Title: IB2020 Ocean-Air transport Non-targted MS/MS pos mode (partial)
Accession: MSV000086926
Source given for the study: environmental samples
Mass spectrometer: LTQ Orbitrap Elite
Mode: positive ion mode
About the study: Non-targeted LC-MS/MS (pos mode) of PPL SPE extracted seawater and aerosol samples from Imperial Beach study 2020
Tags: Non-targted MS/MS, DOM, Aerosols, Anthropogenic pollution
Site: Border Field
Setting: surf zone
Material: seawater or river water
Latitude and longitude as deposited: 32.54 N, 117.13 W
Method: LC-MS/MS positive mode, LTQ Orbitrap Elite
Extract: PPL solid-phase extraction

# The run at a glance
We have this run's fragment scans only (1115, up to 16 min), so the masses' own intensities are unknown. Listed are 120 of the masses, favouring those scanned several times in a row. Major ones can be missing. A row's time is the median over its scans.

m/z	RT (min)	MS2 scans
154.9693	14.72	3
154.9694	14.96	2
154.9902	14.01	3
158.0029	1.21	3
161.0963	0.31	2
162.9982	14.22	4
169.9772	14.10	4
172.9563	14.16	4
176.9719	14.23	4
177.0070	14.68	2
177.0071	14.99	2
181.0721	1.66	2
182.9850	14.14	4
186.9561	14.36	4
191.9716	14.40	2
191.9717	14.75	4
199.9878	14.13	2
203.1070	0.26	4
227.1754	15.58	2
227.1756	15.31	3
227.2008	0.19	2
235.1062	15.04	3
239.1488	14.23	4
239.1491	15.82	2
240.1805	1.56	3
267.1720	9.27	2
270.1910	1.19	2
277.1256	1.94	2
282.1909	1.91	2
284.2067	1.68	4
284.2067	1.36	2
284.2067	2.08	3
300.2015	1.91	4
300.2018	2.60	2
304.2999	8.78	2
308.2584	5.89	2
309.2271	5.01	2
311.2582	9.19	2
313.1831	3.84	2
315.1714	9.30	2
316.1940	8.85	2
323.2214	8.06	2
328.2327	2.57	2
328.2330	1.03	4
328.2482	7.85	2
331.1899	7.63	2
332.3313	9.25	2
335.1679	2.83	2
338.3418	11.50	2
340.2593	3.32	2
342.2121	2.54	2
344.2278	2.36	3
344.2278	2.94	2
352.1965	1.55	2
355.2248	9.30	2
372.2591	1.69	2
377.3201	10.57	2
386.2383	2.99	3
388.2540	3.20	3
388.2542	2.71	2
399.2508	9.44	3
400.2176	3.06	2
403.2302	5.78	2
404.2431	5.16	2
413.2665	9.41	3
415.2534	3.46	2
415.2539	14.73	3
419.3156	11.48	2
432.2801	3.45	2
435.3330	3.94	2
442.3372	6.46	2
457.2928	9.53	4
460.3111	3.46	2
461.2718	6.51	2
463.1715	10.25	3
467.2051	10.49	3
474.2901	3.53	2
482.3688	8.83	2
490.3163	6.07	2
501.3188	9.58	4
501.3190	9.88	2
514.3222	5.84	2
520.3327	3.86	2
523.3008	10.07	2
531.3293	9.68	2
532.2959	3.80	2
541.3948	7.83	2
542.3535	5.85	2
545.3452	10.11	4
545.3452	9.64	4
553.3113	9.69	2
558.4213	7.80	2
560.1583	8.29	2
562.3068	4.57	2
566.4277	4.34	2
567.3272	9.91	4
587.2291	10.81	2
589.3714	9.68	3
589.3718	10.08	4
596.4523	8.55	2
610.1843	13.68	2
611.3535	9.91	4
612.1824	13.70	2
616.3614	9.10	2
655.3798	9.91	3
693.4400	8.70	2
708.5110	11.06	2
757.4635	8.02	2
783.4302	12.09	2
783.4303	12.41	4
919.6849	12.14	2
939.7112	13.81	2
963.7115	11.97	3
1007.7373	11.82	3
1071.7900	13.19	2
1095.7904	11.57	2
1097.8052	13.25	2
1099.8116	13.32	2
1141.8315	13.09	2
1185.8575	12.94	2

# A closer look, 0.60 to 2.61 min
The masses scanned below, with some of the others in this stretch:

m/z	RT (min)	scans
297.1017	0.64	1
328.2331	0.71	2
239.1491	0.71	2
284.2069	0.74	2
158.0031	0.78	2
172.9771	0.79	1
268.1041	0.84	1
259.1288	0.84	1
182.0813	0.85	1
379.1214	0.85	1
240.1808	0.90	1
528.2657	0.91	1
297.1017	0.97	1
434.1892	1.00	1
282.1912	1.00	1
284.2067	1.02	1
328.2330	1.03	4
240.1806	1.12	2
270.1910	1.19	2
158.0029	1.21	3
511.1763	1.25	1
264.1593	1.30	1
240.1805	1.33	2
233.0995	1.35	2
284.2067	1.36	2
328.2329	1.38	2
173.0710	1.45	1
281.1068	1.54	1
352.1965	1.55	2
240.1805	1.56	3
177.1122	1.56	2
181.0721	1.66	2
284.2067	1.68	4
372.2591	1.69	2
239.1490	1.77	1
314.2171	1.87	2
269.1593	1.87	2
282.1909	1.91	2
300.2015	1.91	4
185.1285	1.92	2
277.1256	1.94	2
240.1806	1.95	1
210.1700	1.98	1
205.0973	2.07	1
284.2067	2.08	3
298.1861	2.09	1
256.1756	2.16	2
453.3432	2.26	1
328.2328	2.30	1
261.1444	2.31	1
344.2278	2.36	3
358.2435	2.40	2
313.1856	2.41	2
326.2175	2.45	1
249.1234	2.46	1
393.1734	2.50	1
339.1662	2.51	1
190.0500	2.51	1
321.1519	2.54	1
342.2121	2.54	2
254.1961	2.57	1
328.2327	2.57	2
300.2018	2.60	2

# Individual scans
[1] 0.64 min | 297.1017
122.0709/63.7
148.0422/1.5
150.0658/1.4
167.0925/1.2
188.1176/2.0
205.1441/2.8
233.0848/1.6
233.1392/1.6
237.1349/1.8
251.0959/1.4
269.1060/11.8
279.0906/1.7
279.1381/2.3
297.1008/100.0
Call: Ion formula C12H17N4O3S+; adduct and structure open.
Peak formulas, by exact mass:
  122.0709 = C6H8N3+ loss of C6H9NO3S
  205.1441 = C11H17N4+ loss of CO3S
  269.1060 = C11H17N4O2S+ loss of CO
  297.1008 = C12H17N4O3S+ (precursor)

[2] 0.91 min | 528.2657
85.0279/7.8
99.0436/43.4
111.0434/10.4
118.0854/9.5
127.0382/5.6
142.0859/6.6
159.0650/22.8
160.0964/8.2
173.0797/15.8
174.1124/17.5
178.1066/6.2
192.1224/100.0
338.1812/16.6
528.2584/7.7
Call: Likely formula C22H41NO13 ([M+H]+, ion C22H42NO13+).
Peak formulas, by exact mass:
  85.0279 = C4H5O2+
  99.0436 = C5H7O2+
  111.0434 = C6H7O2+
  118.0854 = C5H12NO2+
  127.0382 = C6H7O3+
  142.0859 = C7H12NO2+
  159.0650 = C7H11O4+
  160.0964 = C7H14NO3+
  173.0797 = C8H13O4+
  174.1124 = C8H16NO3+
  178.1066 = C7H16NO4+
  192.1224 = C8H18NO4+
  528.2584 = C22H42NO13+ (precursor)

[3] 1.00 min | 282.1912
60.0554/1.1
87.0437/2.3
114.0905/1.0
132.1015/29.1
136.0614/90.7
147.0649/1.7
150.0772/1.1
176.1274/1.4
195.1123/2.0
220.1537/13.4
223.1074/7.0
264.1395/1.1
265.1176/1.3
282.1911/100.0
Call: Ion formula C12H28NO6+; adduct and structure open. This scan alone may not settle the call.

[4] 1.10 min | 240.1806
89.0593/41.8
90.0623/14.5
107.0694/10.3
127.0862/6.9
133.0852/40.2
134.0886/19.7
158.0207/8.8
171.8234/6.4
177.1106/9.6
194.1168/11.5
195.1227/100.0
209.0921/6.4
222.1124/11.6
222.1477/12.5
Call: Likely formula C10H22O5 ([M+NH4]+, ion C10H26NO5+).
Peak formulas, by exact mass:
  89.0593 = C4H9O2+
  107.0694 = C4H11O3+ loss of C6H15NO2
  177.1106 = C8H17O4+
  195.1227 = C8H19O5+ loss of C2H7N
Candidates for C10H22O5 [M+NH4]+, with the chance of each:
  3,6,9,12-Tetraoxatetradecan-1-ol, CCOCCOCCOCCOCCO: 49%
  not listed: 51%

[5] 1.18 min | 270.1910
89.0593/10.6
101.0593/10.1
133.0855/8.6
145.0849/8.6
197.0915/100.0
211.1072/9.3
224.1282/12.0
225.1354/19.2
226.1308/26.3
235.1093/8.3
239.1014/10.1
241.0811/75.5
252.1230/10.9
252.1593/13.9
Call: Not annotated.

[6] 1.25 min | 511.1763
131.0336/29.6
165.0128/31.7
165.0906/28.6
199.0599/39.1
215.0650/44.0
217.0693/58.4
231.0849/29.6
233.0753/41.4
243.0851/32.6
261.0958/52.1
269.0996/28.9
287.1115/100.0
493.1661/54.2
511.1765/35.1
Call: Ion C19H22F3N10O4+; neutral C19H21F3N10O4, RDBE 13; structure open.
Peak formulas, by exact mass:
  131.0336 = C5H7O4+
  493.1661 = C19H20F3N10O3+ loss of H2O
  511.1765 = C19H22F3N10O4+ (precursor)

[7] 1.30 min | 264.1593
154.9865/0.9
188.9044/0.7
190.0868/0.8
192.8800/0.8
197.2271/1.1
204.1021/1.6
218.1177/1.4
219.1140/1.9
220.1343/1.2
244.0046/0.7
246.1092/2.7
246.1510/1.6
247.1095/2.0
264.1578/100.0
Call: Ion formula C15H22NO3+; adduct and structure open. This scan alone may not settle the call.

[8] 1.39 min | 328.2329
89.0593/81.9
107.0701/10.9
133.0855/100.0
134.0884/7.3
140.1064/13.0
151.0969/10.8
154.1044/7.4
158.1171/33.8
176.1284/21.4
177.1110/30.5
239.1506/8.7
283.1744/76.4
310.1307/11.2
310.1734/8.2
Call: Ion formula probably C14H34NO7+.
Peak formulas, by exact mass:
  89.0593 = C4H9O2+
  107.0701 = C4H11O3+
  133.0855 = C6H13O3+
  158.1171 = C8H16NO2+
  176.1284 = C8H18NO3+
  177.1110 = C8H17O4+
  283.1744 = C12H27O7+ loss of C2H7N

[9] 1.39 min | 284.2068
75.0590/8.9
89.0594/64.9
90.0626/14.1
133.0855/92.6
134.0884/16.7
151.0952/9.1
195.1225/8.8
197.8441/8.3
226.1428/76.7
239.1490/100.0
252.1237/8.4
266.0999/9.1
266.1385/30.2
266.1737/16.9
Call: Likely formula C12H26O6 ([M+NH4]+, ion C12H30NO6+).

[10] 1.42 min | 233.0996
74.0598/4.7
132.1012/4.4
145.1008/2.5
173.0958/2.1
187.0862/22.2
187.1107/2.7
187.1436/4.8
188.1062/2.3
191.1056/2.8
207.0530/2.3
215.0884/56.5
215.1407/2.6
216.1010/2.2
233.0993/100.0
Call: Losses from the precursor: H2O to 215.0884. Low-mass fragments fit 74.0598 C3H8NO+.

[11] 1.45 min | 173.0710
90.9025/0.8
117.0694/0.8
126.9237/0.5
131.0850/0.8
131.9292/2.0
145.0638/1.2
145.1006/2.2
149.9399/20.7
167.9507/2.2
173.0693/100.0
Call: Low-mass fragments fit 145.0638 C10H9O+.

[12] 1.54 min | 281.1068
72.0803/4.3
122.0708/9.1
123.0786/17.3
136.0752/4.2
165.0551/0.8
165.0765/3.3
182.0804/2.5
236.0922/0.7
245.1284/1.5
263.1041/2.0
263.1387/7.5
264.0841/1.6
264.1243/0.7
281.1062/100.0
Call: Likely formula C12H16N4O2S ([M+H]+, ion C12H17N4O2S+).
Peak formulas, by exact mass:
  72.0803 = C4H10N+
  122.0708 = C6H8N3+ loss of C6H9NO2S
  123.0786 = C6H9N3+•
  136.0752 = C8H10NO+ loss of C4H7N3OS
  165.0765 = C7H9N4O+ loss of C5H8OS
  281.1062 = C12H17N4O2S+ (precursor)
Candidates, with the chance of each:
  Cc1ncc(Cn2c(C)c(CCO)sc2=O)c(N)n1 as [M+H]+: 37%
  Cc1ncc(C[n+]2csc(C(O)CO)c2C)c(N)n1 as [M]+: 9%
  not listed: 54%

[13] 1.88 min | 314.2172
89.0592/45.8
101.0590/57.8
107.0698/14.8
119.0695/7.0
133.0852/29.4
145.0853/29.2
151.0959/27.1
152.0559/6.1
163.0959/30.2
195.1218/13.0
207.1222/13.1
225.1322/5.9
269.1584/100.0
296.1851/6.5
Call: Likely formula C13H28O7 ([M+NH4]+, ion C13H32NO7+).
Peak formulas, by exact mass:
  89.0592 = C4H9O2+
  101.0590 = C5H9O2+
  107.0698 = C4H11O3+
  119.0695 = C5H11O3+
  133.0852 = C6H13O3+
  145.0853 = C7H13O3+
  151.0959 = C6H15O4+ loss of C7H17NO3
  163.0959 = C7H15O4+
  195.1218 = C8H19O5+ loss of C5H13NO2
  225.1322 = C9H21O6+ loss of C4H11NO
  269.1584 = C11H25O7+ loss of C2H7N

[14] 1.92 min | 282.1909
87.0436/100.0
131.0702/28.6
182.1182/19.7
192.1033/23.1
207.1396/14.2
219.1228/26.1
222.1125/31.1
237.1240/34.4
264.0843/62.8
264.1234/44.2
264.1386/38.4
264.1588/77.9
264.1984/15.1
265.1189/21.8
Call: Ion formula C12H28NO6+; adduct and structure open. This scan alone may not settle the call.

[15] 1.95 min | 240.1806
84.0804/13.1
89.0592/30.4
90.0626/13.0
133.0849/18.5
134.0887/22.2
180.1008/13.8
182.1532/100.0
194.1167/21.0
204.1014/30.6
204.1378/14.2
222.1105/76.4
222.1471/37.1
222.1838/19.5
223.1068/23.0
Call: No confident match or formula.

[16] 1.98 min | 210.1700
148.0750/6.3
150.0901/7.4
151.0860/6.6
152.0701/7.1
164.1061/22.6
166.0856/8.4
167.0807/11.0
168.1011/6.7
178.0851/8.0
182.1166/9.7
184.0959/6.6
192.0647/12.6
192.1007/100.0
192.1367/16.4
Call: Ion formula probably C9H24NO4+. This ion alone may not settle the call.

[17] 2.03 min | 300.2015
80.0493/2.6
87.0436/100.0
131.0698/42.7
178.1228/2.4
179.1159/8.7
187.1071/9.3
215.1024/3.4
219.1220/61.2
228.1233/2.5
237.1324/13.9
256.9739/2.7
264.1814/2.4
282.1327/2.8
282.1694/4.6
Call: [M+NH4]+ of C12H26O7; best candidate, uncertain: Hexaethylene glycol, OCCOCCOCCOCCOCCOCCO.
Peak formulas, by exact mass:
  87.0436 = C4H7O2+
  131.0698 = C6H11O3+
  219.1220 = C10H19O5+
  237.1324 = C10H21O6+
Candidates for C12H26O7 [M+NH4]+, with the chance of each:
  Hexaethylene glycol, OCCOCCOCCOCCOCCOCCO: 59%
  not listed: 41%

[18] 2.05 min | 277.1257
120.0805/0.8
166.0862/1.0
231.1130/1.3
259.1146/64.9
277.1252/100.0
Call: Ion formula probably C10H22NaO7+. This ion alone may not settle the call.
Peak formulas, by exact mass:
  259.1146 = C10H20NaO6+ loss of H2O
  277.1252 = C10H22NaO7+ (precursor)

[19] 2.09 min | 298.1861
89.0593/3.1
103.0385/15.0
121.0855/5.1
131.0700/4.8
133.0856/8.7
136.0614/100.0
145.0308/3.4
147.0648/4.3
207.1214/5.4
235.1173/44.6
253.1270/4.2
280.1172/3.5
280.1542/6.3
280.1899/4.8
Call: Ion formula C12H28NO7+; adduct and structure open. This scan alone may not settle the call.

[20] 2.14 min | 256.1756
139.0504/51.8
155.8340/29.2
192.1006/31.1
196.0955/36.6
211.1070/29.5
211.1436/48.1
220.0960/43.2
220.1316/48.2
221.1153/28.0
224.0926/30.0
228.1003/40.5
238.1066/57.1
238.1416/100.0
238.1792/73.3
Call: Ion formula probably C10H26NO6+. This ion alone may not settle the call.

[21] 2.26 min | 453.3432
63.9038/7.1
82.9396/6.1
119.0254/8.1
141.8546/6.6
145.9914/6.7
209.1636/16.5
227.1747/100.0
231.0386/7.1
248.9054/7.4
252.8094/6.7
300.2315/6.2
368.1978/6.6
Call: Ion formula probably C24H45N4O4+.
Peak formulas, by exact mass:
  209.1636 = C12H21N2O+
  227.1747 = C12H23N2O2+

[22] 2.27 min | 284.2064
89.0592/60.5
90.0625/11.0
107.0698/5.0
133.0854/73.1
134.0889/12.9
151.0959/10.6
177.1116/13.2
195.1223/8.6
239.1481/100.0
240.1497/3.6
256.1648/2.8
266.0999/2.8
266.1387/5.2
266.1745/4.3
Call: [M+NH4]+ of C12H26O6; best candidate, uncertain: 3,6,9,12,15-Pentaoxaheptadecan-1-ol, CCOCCOCCOCCOCCOCCO. Class: Organooxygen compounds.
Peak formulas, by exact mass:
  89.0592 = C4H9O2+
  107.0698 = C4H11O3+ loss of C8H19NO3
  133.0854 = C6H13O3+
  151.0959 = C6H15O4+ loss of C6H15NO2
  195.1223 = C8H19O5+ loss of C4H11NO
  239.1481 = C10H23O6+ loss of C2H7N
Candidates for C12H26O6 [M+NH4]+, with the chance of each:
  3,6,9,12,15-Pentaoxaheptadecan-1-ol, CCOCCOCCOCCOCCOCCO: 54%
  not listed: 46%

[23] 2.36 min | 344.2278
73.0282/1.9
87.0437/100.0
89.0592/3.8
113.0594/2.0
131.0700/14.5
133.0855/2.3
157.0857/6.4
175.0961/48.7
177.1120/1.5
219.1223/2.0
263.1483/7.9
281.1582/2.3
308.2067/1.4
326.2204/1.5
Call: [M+NH4]+ of C14H30O8; best candidate, uncertain: heptaethylene glycol, OCCOCCOCCOCCOCCOCCOCCO.
Peak formulas, by exact mass:
  87.0437 = C4H7O2+
  131.0700 = C6H11O3+
  157.0857 = C8H13O3+
  175.0961 = C8H15O4+
  263.1483 = C12H23O6+
Candidates for C14H30O8 [M+NH4]+, with the chance of each:
  heptaethylene glycol, OCCOCCOCCOCCOCCOCCOCCO: 67%
  not listed: 33%

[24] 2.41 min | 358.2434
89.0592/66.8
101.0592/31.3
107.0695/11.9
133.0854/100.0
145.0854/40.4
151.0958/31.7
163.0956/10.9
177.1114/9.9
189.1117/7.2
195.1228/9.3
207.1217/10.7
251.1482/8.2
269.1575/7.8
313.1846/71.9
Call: Likely formula C15H32O8 ([M+NH4]+, ion C15H36NO8+).
Peak formulas, by exact mass:
  89.0592 = C4H9O2+
  101.0592 = C5H9O2+
  107.0695 = C4H11O3+
  133.0854 = C6H13O3+
  145.0854 = C7H13O3+
  151.0958 = C6H15O4+
  163.0956 = C7H15O4+
  177.1114 = C8H17O4+
  189.1117 = C9H17O4+
  195.1228 = C8H19O5+ loss of C7H17NO3
  269.1575 = C11H25O7+ loss of C4H11NO
  313.1846 = C13H29O8+ loss of C2H7N

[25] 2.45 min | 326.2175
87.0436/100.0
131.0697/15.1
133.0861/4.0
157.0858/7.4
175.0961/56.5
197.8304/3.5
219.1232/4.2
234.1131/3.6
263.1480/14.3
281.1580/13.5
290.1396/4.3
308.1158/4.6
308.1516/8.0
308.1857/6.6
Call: Likely formula C14H28O7 ([M+NH4]+, ion C14H32NO7+).
Peak formulas, by exact mass:
  87.0436 = C4H7O2+
  131.0697 = C6H11O3+
  133.0861 = C6H13O3+ loss of C8H19NO4
  157.0858 = C8H13O3+
  175.0961 = C8H15O4+
  263.1480 = C12H23O6+
  281.1580 = C12H25O7+ loss of C2H7N
Candidates for C14H28O7 [M+NH4]+, with the chance of each:
  CCOCCOCCOCCOCCOCCOC(C)=O: 11%
  C=COCCOCCOCCOCCOCCOCCO: 6%
  not listed: 83%

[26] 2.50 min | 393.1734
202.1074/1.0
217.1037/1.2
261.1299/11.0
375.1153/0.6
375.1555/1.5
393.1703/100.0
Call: Ion formula probably C15H30NaO10+.
Peak formulas, by exact mass:
  217.1037 = C8H18NaO5+ loss of C7H12O5
  261.1299 = C10H22NaO6+ loss of C5H8O4
  393.1703 = C15H30NaO10+ (precursor)

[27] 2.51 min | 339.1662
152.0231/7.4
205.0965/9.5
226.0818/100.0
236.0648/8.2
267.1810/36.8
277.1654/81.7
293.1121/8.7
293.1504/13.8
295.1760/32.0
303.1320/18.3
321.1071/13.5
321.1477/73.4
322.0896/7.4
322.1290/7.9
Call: Losses from the precursor: CO2 to 295.1760.

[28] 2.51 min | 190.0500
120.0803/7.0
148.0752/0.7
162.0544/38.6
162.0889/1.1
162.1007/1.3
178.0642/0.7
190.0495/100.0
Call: [M+H]+ of C10H7NO3; best candidate, uncertain: Kynurenic acid, O=C(O)c1cc(=O)c2ccccc2[nH]1.
Peak formulas, by exact mass:
  162.0544 = C9H8NO2+ loss of CO
  190.0495 = C10H8NO3+ (precursor)
Candidates for C10H7NO3 [M+H]+, with the chance of each:
  Kynurenic acid, O=C(O)c1cc(=O)c2ccccc2[nH]1: 61%
  8-hydroxy-2-quinolinecarboxylic acid, O=C(O)c1ccc2cccc(O)c2n1: 5%
  not listed: 34%

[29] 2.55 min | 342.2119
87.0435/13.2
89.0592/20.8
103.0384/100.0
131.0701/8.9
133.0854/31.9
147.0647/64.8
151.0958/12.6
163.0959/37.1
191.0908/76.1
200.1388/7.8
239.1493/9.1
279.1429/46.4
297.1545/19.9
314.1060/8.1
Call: Likely formula C14H28O8 ([M+NH4]+, ion C14H32NO8+).
Peak formulas, by exact mass:
  87.0435 = C4H7O2+
  89.0592 = C4H9O2+
  103.0384 = C4H7O3+
  131.0701 = C6H11O3+
  133.0854 = C6H13O3+
  147.0647 = C6H11O4+
  151.0958 = C6H15O4+ loss of C8H17NO4
  163.0959 = C7H15O4+ loss of C7H17NO4
  279.1429 = C12H23O7+
Candidates for C14H28O8 [M+NH4]+, with the chance of each:
  CCOC(=O)COCCOCCOCCOCCOCCO: 7%
  CCOC(COCCOCCOCCOCC(=O)O)OCC (in silico): 5%
  not listed: 88%

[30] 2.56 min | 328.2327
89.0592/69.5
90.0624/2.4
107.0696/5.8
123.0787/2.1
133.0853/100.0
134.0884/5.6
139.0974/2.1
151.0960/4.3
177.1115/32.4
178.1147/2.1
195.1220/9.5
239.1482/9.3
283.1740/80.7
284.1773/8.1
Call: Likely formula C14H30O7 ([M+NH4]+, ion C14H34NO7+). Class: Organooxygen compounds.
Peak formulas, by exact mass:
  89.0592 = C4H9O2+
  107.0696 = C4H11O3+
  133.0853 = C6H13O3+
  151.0960 = C6H15O4+ loss of C8H19NO3
  177.1115 = C8H17O4+
  195.1220 = C8H19O5+ loss of C6H15NO2
  239.1482 = C10H23O6+ loss of C4H11NO
  283.1740 = C12H27O7+ loss of C2H7N
Candidates for C14H30O7 [M+NH4]+, with the chance of each:
  CCOCCOCCOCCOCCOCCOCCO: 61%
  not listed: 39%

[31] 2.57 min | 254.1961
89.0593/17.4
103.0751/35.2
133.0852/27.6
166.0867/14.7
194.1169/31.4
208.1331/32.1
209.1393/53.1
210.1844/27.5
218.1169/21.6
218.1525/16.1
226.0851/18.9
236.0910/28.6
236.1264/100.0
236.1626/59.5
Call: Ion formula probably C11H28NO5+. This scan alone may not settle the call.

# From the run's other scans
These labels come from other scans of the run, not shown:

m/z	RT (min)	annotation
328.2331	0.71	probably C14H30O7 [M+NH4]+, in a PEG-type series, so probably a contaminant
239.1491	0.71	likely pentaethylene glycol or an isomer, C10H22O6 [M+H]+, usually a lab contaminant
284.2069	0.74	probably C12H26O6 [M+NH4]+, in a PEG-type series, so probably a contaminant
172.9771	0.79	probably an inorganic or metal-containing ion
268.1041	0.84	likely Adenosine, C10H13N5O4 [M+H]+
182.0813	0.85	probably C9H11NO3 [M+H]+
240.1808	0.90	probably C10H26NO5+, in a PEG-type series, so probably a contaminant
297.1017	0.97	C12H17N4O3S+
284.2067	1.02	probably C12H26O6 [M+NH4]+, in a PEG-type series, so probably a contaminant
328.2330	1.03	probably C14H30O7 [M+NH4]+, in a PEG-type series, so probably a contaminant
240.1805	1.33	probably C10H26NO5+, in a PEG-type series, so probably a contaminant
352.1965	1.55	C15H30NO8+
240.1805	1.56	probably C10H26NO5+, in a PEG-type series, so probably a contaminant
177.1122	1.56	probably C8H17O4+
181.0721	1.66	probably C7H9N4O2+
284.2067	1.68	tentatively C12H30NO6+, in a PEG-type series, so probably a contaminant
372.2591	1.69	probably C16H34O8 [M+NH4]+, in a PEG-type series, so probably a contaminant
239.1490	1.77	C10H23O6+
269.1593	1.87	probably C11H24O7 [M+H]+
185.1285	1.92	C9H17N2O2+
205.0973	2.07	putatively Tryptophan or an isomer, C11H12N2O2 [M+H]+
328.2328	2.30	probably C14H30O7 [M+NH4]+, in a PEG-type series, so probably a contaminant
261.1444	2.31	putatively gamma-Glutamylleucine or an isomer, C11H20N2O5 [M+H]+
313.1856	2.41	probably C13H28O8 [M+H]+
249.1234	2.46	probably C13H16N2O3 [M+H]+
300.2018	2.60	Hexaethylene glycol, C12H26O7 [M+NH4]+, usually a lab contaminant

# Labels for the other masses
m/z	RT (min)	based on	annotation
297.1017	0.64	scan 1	C12H17N4O3S+
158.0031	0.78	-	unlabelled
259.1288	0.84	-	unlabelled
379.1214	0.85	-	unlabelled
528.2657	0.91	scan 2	probably C22H41NO13 [M+H]+
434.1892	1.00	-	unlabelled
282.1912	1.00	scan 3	probably C12H28NO6+
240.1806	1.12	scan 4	probably C10H22O5 [M+NH4]+, in a PEG-type series, so probably a contaminant
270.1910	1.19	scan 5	unlabelled
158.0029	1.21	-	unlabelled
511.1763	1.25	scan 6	C19H22F3N10O4+
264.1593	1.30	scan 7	probably C15H22NO3+
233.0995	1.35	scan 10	unlabelled
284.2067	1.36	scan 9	probably C12H26O6 [M+NH4]+, in a PEG-type series, so probably a contaminant
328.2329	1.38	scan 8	tentatively C14H34NO7+, in a PEG-type series, so probably a contaminant
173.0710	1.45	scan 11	unlabelled
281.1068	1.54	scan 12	probably C12H16N4O2S [M+H]+
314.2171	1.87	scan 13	probably C13H28O7 [M+NH4]+
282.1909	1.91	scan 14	probably C12H28NO6+
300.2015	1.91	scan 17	tentatively Hexaethylene glycol, C12H26O7 [M+NH4]+, usually a lab contaminant
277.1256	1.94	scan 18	tentatively C10H22NaO7+
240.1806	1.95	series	probably a PEG-type polymer or detergent, one of a series 44.026 Da apart in neutral mass
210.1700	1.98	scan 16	tentatively C9H24NO4+
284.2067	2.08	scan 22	tentatively 3,6,9,12,15-Pentaoxaheptadecan-1-ol, C12H26O6 [M+NH4]+, usually a lab contaminant
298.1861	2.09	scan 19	probably C12H28NO7+, in a PEG-type series, so probably a contaminant
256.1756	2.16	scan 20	tentatively C10H26NO6+, in a PEG-type series, so probably a contaminant
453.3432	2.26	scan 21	tentatively C24H45N4O4+
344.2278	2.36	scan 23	tentatively heptaethylene glycol, C14H30O8 [M+NH4]+, usually a lab contaminant
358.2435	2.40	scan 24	probably C15H32O8 [M+NH4]+
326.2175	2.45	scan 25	probably C14H28O7 [M+NH4]+
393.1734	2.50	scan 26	tentatively C15H30NaO10+
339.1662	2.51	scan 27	unlabelled
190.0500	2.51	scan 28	tentatively Kynurenic acid, C10H7NO3 [M+H]+
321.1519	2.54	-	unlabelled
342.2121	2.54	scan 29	probably C14H28O8 [M+NH4]+, in a PEG-type series, so probably a contaminant
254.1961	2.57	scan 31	tentatively C11H28NO5+
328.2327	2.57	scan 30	probably C14H30O7 [M+NH4]+, in a PEG-type series, so probably a contaminant